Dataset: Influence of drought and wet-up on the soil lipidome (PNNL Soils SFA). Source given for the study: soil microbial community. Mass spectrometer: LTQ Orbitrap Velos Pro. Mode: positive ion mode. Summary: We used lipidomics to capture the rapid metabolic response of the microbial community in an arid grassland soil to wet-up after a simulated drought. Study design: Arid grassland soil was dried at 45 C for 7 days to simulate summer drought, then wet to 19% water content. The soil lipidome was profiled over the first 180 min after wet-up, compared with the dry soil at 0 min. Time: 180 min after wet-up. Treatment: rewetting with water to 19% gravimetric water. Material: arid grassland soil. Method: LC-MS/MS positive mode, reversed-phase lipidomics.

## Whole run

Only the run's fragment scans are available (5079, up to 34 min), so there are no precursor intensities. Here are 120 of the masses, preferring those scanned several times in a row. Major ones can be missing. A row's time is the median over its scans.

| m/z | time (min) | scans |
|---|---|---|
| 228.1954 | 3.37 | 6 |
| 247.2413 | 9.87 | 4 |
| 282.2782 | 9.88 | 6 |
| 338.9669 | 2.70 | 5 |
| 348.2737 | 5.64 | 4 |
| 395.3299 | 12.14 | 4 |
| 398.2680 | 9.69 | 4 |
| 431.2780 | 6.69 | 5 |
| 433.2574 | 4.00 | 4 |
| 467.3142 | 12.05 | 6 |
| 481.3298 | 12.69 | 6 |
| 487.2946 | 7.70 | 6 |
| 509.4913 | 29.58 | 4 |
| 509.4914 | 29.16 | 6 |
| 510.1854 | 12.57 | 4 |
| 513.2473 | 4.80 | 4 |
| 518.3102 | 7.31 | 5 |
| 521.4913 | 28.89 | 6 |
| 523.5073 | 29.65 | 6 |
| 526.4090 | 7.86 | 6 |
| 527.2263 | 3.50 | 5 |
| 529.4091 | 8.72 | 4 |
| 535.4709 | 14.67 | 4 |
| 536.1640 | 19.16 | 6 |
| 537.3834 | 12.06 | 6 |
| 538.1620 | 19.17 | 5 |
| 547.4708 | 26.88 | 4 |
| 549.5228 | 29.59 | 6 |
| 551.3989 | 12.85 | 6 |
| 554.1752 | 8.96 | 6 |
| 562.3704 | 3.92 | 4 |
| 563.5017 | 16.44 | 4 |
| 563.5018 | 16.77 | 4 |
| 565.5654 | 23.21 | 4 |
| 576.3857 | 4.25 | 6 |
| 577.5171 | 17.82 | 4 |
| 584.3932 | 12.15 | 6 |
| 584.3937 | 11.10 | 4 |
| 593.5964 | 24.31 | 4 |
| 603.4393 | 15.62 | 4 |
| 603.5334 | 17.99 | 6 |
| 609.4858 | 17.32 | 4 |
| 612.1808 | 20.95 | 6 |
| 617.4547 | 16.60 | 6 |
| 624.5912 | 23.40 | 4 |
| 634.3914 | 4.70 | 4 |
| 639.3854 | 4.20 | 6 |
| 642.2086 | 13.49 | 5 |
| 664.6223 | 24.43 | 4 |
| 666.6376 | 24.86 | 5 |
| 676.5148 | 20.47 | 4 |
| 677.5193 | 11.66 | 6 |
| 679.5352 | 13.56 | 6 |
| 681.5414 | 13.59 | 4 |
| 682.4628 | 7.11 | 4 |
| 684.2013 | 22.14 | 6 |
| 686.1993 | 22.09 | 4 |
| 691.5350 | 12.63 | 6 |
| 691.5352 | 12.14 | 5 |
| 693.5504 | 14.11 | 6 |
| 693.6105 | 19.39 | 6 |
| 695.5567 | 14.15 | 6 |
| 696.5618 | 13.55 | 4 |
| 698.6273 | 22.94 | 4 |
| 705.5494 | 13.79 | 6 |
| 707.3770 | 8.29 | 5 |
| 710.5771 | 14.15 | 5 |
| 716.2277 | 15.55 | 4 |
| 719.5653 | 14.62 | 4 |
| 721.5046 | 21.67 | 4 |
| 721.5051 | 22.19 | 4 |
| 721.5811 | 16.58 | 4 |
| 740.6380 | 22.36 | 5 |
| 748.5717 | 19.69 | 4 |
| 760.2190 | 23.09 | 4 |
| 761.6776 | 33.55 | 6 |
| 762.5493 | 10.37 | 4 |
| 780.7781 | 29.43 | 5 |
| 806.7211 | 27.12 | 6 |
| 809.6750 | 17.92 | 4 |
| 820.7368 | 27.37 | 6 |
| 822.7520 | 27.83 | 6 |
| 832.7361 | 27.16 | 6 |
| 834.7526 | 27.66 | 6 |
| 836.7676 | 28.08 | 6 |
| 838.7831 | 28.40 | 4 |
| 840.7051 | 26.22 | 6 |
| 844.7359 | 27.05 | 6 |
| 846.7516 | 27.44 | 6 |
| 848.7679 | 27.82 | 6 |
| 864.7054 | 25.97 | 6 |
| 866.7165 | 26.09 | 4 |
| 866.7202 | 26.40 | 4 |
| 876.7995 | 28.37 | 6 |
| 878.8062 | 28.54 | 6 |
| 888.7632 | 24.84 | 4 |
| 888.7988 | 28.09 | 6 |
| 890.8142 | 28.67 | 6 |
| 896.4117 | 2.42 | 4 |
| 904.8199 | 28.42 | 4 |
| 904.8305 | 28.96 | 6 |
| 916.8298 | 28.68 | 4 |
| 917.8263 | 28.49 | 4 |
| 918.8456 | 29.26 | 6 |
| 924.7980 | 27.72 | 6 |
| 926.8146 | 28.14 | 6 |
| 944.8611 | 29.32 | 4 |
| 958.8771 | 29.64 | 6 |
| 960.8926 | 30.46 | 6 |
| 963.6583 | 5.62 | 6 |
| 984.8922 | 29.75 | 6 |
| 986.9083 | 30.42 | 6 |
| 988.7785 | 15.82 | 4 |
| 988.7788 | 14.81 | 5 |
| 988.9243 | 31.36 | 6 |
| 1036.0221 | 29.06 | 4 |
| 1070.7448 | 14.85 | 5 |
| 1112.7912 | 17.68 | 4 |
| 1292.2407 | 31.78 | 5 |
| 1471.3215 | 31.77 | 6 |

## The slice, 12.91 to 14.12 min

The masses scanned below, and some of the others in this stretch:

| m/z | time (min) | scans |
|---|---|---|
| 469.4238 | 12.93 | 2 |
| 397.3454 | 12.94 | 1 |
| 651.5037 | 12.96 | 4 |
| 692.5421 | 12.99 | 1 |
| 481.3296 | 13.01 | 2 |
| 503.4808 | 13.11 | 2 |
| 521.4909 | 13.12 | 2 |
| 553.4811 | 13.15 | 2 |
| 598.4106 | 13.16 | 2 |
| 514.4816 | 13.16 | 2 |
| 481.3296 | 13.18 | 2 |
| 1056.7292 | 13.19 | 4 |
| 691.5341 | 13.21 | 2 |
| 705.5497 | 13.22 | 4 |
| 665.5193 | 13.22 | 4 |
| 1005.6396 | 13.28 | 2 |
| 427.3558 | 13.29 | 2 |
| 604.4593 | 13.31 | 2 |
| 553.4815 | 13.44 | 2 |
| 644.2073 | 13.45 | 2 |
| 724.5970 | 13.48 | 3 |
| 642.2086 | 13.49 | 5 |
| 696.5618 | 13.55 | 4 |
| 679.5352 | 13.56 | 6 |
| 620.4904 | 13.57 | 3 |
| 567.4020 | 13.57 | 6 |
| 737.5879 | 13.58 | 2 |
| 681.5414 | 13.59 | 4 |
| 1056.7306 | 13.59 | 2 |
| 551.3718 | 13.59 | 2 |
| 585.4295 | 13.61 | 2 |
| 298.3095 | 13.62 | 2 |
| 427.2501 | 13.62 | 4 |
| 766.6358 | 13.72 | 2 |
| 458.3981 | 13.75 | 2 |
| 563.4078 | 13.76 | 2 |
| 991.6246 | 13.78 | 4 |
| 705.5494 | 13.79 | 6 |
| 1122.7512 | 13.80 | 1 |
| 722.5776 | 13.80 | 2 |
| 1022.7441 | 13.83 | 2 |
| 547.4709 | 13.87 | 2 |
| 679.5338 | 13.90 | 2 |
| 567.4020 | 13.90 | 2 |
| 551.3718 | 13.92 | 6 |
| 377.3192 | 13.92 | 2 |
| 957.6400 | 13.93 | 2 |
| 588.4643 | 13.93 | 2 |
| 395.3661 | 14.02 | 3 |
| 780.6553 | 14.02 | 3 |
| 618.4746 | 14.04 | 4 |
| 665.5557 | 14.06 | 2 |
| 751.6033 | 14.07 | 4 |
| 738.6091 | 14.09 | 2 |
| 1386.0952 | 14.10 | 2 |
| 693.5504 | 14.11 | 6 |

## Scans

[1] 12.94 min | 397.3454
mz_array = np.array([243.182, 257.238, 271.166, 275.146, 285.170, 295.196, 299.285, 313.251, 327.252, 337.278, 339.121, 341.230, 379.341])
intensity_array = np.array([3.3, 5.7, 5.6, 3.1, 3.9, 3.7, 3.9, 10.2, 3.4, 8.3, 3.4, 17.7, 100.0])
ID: Best ion formula, uncertain: C28H45O+. Much of the strong signal is not assigned to this ion.

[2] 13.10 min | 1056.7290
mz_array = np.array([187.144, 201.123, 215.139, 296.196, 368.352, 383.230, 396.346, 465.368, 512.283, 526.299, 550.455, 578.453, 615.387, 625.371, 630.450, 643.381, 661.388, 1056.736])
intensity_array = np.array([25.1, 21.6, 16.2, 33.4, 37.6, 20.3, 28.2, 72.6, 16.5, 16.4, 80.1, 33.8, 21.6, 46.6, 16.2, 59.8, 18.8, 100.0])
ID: Not annotated.

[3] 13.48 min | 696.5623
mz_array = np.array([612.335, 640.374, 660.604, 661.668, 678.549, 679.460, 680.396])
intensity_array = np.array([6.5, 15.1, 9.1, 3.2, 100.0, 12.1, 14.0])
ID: Candidate ion formulas, none certain: C37H78NO10+ 0.21.

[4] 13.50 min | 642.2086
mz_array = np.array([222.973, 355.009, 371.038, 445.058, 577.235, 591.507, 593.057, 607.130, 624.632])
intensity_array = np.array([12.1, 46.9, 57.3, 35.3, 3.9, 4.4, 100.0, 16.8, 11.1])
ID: Reads as siloxane background ion. A better scan would help confirm this. Confidence 0.93.

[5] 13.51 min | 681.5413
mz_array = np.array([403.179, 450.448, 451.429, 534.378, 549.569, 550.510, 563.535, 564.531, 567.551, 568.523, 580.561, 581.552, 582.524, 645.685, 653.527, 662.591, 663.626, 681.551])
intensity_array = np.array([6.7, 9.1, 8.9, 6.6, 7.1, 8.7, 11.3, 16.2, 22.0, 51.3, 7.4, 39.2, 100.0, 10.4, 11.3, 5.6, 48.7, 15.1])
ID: Reads as inorganic or metal-containing ion. Confidence 0.65.

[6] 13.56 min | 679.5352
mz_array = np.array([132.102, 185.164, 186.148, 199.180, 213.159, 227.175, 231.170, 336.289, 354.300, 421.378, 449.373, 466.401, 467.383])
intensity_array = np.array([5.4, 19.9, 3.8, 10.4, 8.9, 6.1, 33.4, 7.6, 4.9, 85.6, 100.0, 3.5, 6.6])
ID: Small ions: 132.102 C6H14NO2+. Candidate ion formulas, none certain: C36H76N2O7P+ 0.25.

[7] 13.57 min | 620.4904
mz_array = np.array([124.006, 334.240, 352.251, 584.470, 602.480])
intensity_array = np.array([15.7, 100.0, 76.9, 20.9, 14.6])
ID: [M+H]+ of C34H69NO6S; a weak lead is Sulfobacin A, CC(C)CCCCCCCCCCCC(O)CC(=O)NC(CS(=O)(=O)O)C(O)CCCCCCCCCCCC(C)C or something close to it. Confidence 0.53.
Peaks: 602.480 = C34H68NO5S+ loss of H2O | 584.470 = C34H66NO4S+ loss of 2 H2O | 352.251 = C17H38NO4S+ | 334.240 = C17H36NO3S+ | 124.006 = C2H6NO3S+

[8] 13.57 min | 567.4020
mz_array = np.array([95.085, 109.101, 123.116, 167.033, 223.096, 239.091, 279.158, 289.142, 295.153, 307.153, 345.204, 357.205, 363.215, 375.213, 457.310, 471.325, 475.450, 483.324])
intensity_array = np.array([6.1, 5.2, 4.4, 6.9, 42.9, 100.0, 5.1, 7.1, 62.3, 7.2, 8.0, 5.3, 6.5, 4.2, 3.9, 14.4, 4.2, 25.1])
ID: [M+H]+ of C36H54O5; a weak lead is Furoadhyperforin B, CCC(C)C(=O)C12C(=O)C3=C(OC(C(C)(C)O)C3)C(CC=C(C)C)(CC(CC=C(C)C)C1(C)CCC=C(C)C)C2=O or something close to it. Confidence 0.52. Class: Prenol lipids.
Peaks: 483.324 = C34H43O2+ | 471.325 = C33H43O2+ | 363.215 = C21H31O5+ | 357.205 = C22H29O4+ | 345.204 = C21H29O4+ | 307.153 = C17H23O5+ | 295.153 = C16H23O5+ | 289.142 = C17H21O4+ | 279.158 = C16H23O4+ | 239.091 = C12H15O5+ | 223.096 = C12H15O4+ | 167.033 = C8H7O4+ | 123.116 = C9H15+ | 109.101 = C8H13+ | 95.085 = C7H11+

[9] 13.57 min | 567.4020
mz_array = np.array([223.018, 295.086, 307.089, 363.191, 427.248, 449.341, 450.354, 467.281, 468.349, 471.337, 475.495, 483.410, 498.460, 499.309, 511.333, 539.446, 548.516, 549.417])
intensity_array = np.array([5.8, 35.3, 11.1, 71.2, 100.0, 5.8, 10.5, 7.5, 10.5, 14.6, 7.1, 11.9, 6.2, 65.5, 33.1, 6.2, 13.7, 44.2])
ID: Best ion formula, uncertain: C36H55O5+. Much of the strong signal is not assigned to this ion.

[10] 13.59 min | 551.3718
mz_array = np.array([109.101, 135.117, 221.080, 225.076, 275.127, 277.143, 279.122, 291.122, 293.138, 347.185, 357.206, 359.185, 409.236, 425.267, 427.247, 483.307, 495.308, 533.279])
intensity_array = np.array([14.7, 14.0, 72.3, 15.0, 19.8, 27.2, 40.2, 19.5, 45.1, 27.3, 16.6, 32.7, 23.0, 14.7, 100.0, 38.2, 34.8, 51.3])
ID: Best ion formula, uncertain: C35H51O5+. Confidence 0.72. Class: Prenol lipids.
Ranked candidates for C35H50O5 [M+H]+: CC(C)=CCCC1(C)C(CC=C(C)C)CC2(CC=C(C)C)C(=O)C1(C(=O)C(C)C)C(=O)C1=C2OC(C)(C)C2OC12 (in silico) (0.06) | CC(C)=CCCC(C)=CCC12CC3C(C4OC4(C)C)C(CC=C(C)C)(C1=O)C(=O)C(C(=O)C(C)C)(C2=O)C3(C)C (0.04) | other (0.90)
Peaks: 495.308 = C31H43O5+ loss of C4H8 | 427.247 = C26H35O5+ | 425.267 = C27H37O4+ | 409.236 = C26H33O4+ | 359.185 = C21H27O5+ | 357.206 = C22H29O4+ | 347.185 = C20H27O5+ | 293.138 = C16H21O5+ | 291.122 = C16H19O5+ | 279.122 = C15H19O5+ | 277.143 = C16H21O4+ | 275.127 = C16H19O4+ | 225.076 = C11H13O5+ | 221.080 = C12H13O4+ | 135.117 = C10H15+ | 109.101 = C8H13+

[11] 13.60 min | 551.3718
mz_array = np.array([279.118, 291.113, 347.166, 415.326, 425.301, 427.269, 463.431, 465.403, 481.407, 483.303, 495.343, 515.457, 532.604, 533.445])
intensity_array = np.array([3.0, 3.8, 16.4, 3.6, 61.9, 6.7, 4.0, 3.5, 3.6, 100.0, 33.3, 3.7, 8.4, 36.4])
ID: Best ion formula, uncertain: C35H51O5+. A better scan would help confirm this. Much of the strong signal is not assigned to this ion.

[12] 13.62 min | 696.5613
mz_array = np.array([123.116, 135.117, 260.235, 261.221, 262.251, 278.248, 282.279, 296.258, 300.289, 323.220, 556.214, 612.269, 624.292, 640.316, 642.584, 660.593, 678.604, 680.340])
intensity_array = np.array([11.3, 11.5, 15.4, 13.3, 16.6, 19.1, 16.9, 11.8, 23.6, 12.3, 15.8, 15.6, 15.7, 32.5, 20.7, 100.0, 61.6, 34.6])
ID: Small ions: 135.117 C10H15+, 123.116 C9H15+.

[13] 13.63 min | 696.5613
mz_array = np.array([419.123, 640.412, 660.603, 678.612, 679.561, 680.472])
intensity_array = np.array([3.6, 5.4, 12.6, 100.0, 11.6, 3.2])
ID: Reads as inorganic or metal-containing ion. Confidence 0.65.

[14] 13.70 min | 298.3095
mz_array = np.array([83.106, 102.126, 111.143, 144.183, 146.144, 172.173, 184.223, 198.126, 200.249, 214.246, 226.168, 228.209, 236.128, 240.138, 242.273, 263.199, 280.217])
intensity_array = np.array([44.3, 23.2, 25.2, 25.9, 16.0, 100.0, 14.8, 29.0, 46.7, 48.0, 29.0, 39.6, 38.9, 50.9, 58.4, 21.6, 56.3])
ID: Best ion formula, uncertain: C19H40NO+.

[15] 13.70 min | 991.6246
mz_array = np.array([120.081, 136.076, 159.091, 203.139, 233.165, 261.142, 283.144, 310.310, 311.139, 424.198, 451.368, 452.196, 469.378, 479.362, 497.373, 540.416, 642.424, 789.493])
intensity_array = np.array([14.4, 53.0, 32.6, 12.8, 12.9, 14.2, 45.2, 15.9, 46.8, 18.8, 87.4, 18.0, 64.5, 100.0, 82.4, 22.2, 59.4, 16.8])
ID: Small ions: 159.091 C10H11N2+, 136.076 C8H10NO+, 120.081 C8H10N+. Often a marker: 159.091 (tryptophan immonium), 136.076 (tyrosine immonium); isomers are possible.

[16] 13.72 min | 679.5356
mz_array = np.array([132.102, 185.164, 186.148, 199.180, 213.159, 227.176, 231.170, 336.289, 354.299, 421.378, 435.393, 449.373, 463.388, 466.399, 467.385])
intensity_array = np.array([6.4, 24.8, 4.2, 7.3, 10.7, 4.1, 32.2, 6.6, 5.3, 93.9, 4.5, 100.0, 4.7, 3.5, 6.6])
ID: Candidate ion formulas, none certain: C36H76N2O7P+ 0.58. The first would be C36H75N2O7P as [M+H]+. If C36H76N2O7P+: peaks explained: 467.385 C25H56O5P+, 463.388 C26H56O4P+, 449.373 C25H54O4P+, 421.378 C24H54O3P+, 354.299 C21H40NO3+, 336.289 C21H38NO2+, 231.170 C11H23N2O3+, 227.176 C12H23N2O2+, 213.159 C11H21N2O2+, 199.180 C11H23N2O+, 186.148 C10H20NO2+, 185.164 C10H21N2O+, 132.102 C6H14NO2+.

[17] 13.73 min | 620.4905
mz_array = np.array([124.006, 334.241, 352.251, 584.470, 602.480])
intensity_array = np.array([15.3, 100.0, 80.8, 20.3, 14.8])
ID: [M+H]+ of C34H69NO6S; a weak lead is Sulfobacin A, CC(C)CCCCCCCCCCCC(O)CC(=O)NC(CS(=O)(=O)O)C(O)CCCCCCCCCCCC(C)C or something close to it. Confidence 0.53.
Peaks: 602.480 = C34H68NO5S+ loss of H2O | 584.470 = C34H66NO4S+ loss of 2 H2O | 352.251 = C17H38NO4S+ | 334.241 = C17H36NO3S+ | 124.006 = C2H6NO3S+

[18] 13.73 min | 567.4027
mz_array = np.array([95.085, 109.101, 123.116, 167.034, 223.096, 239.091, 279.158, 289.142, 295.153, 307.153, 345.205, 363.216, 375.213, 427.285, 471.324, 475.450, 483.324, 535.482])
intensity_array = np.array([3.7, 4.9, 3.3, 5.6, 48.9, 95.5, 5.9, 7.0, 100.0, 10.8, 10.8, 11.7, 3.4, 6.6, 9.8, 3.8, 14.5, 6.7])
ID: [M+H]+ of C36H54O5; a weak lead is Furoadhyperforin B, CCC(C)C(=O)C12C(=O)C3=C(OC(C(C)(C)O)C3)C(CC=C(C)C)(CC(CC=C(C)C)C1(C)CCC=C(C)C)C2=O or something close to it. Confidence 0.52.
Peaks: 483.324 = C34H43O2+ | 471.324 = C33H43O2+ | 427.285 = C27H39O4+ | 363.216 = C21H31O5+ | 345.205 = C21H29O4+ | 307.153 = C17H23O5+ | 295.153 = C16H23O5+ | 289.142 = C17H21O4+ | 279.158 = C16H23O4+ | 239.091 = C12H15O5+ | 223.096 = C12H15O4+ | 167.034 = C8H7O4+ | 109.101 = C8H13+

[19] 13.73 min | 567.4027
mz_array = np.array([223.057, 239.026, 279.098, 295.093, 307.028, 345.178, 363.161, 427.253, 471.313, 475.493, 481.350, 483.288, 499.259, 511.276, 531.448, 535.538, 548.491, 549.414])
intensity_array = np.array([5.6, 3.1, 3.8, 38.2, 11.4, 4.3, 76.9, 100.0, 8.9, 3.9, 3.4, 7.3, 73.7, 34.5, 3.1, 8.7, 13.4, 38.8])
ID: Best ion formula, uncertain: C36H55O5+. A better scan would help confirm this. Much of the strong signal is not assigned to this ion.

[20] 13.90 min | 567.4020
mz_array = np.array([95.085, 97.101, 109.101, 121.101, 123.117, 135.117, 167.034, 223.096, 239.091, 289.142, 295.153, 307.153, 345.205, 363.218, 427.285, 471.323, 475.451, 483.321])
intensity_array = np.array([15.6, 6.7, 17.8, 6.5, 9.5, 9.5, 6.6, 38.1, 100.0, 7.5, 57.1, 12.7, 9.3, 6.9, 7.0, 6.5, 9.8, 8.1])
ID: [M+H]+ of C36H54O5; a weak lead is Furoadhyperforin B, CCC(C)C(=O)C12C(=O)C3=C(OC(C(C)(C)O)C3)C(CC=C(C)C)(CC(CC=C(C)C)C1(C)CCC=C(C)C)C2=O or something close to it. Confidence 0.52. Class: Prenol lipids.
Peaks: 471.323 = C33H43O2+ | 427.285 = C27H39O4+ | 345.205 = C21H29O4+ | 307.153 = C17H23O5+ | 295.153 = C16H23O5+ | 289.142 = C17H21O4+ | 239.091 = C12H15O5+ | 223.096 = C12H15O4+ | 167.034 = C8H7O4+ | 135.117 = C10H15+ | 123.117 = C9H15+ | 121.101 = C9H13+ | 109.101 = C8H13+ | 97.101 = C7H13+ | 95.085 = C7H11+

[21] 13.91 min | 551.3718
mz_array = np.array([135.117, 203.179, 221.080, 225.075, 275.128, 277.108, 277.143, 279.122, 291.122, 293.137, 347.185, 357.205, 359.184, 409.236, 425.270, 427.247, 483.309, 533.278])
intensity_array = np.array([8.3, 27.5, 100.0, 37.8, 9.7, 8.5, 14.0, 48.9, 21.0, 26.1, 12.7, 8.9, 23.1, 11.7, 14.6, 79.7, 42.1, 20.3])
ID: Best ion formula, uncertain: C35H51O5+. Confidence 0.72. Class: Prenol lipids.
Ranked candidates for C35H50O5 [M+H]+: CC(C)=CCCC1(C)C(CC=C(C)C)CC2(CC=C(C)C)C(=O)C1(C(=O)C(C)C)C(=O)C1=C2OC(C)(C)C2OC12 (in silico) (0.06) | CC(C)=CCCC(C)=CCC12CC3C(C4OC4(C)C)C(CC=C(C)C)(C1=O)C(=O)C(C(=O)C(C)C)(C2=O)C3(C)C (0.04) | other (0.90)
Peaks: 483.309 = C30H43O5+ loss of C5H8 | 427.247 = C26H35O5+ | 409.236 = C26H33O4+ | 359.184 = C21H27O5+ | 357.205 = C22H29O4+ | 347.185 = C20H27O5+ | 293.137 = C16H21O5+ | 291.122 = C16H19O5+ | 279.122 = C15H19O5+ | 277.143 = C16H21O4+ | 275.128 = C16H19O4+ | 225.075 = C11H13O5+ | 221.080 = C12H13O4+ | 203.179 = C15H23+ | 135.117 = C10H15+

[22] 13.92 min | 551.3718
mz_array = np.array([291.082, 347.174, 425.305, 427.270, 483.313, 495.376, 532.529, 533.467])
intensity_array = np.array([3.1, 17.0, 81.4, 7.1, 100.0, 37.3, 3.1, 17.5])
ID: Best ion formula, uncertain: C35H51O5+. A better scan would help confirm this.

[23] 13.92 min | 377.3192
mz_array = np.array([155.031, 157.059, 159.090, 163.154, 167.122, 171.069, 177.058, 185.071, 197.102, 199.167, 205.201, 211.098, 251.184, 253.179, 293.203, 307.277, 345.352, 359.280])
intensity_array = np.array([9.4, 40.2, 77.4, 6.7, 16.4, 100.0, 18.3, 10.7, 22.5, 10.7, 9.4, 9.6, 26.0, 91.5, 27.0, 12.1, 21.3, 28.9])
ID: Composition C28H41+; not identified further. A better scan would help confirm this. Much of the strong signal is not assigned to this ion.

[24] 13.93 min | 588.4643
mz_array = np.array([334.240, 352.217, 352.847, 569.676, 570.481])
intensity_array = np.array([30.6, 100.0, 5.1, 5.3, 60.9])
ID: Composition C33H66NO5S+; not identified further. A better scan would help confirm this.

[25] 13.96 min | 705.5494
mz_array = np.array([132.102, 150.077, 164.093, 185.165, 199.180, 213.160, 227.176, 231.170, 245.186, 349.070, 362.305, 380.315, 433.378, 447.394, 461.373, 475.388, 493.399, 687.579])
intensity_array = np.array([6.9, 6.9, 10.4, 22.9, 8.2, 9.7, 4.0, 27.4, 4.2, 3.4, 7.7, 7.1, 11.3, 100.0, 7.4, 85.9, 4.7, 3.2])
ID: Small ions: 164.093 C7H10N5+, 150.077 C6H8N5+, 132.102 C6H14NO2+.

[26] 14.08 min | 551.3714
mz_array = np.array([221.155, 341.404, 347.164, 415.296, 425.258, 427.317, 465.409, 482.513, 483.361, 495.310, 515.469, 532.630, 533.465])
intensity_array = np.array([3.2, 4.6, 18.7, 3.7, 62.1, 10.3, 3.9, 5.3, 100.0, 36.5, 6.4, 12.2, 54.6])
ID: Best ion formula, uncertain: C35H51O5+. A better scan would help confirm this.

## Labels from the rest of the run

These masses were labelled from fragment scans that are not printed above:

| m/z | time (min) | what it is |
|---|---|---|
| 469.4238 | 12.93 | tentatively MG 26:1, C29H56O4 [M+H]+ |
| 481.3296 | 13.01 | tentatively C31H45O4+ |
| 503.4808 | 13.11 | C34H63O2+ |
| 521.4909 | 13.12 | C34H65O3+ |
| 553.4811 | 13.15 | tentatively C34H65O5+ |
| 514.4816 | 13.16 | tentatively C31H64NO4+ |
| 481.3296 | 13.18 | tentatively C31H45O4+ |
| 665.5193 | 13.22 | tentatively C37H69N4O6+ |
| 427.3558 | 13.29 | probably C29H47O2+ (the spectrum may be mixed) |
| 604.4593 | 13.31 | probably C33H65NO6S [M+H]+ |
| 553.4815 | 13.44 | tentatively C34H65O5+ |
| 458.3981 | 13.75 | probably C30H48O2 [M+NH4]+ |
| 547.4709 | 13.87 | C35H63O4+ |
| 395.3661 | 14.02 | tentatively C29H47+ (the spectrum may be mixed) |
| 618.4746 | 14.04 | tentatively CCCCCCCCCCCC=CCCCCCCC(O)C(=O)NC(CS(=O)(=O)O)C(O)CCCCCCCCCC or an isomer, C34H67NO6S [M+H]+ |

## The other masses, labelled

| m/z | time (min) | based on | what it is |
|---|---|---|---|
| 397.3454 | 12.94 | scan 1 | tentatively C28H45O+ (the spectrum may be mixed) |
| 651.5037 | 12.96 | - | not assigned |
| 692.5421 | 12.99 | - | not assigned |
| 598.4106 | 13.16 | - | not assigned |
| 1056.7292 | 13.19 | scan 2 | not assigned |
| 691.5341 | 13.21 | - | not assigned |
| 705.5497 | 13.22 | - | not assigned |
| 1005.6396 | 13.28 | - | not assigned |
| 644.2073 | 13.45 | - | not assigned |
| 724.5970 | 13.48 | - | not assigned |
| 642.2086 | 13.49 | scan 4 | probably a siloxane background ion |
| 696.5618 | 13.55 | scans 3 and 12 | not assigned |
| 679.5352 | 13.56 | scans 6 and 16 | not assigned |
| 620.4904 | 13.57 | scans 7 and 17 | tentatively Sulfobacin A or an isomer, C34H69NO6S [M+H]+ |
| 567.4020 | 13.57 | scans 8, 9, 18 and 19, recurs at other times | tentatively Furoadhyperforin B or an isomer, C36H54O5 [M+H]+ (perhaps background, or a peak's tail) |
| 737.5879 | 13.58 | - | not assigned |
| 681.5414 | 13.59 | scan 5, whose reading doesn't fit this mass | not assigned |
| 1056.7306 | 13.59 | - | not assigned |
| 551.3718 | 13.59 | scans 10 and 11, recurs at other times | tentatively C35H51O5+ (perhaps background, or a peak's tail) |
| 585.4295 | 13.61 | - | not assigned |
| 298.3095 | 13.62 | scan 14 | tentatively C19H40NO+ |
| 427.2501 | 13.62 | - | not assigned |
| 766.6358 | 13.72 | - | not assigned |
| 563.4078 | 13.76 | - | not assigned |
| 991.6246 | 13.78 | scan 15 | not assigned |
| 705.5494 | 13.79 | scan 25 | not assigned |
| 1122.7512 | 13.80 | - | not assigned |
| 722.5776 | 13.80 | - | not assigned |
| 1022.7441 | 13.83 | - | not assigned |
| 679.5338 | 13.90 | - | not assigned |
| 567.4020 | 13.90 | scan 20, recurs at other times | tentatively Furoadhyperforin B or an isomer, C36H54O5 [M+H]+ (perhaps background, or a peak's tail) |
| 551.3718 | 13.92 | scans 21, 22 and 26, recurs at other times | tentatively C35H51O5+ (perhaps background, or a peak's tail) |
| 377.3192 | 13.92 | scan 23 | probably C28H41+ (the spectrum may be mixed) |
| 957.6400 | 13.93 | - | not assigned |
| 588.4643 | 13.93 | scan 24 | probably C33H66NO5S+ |
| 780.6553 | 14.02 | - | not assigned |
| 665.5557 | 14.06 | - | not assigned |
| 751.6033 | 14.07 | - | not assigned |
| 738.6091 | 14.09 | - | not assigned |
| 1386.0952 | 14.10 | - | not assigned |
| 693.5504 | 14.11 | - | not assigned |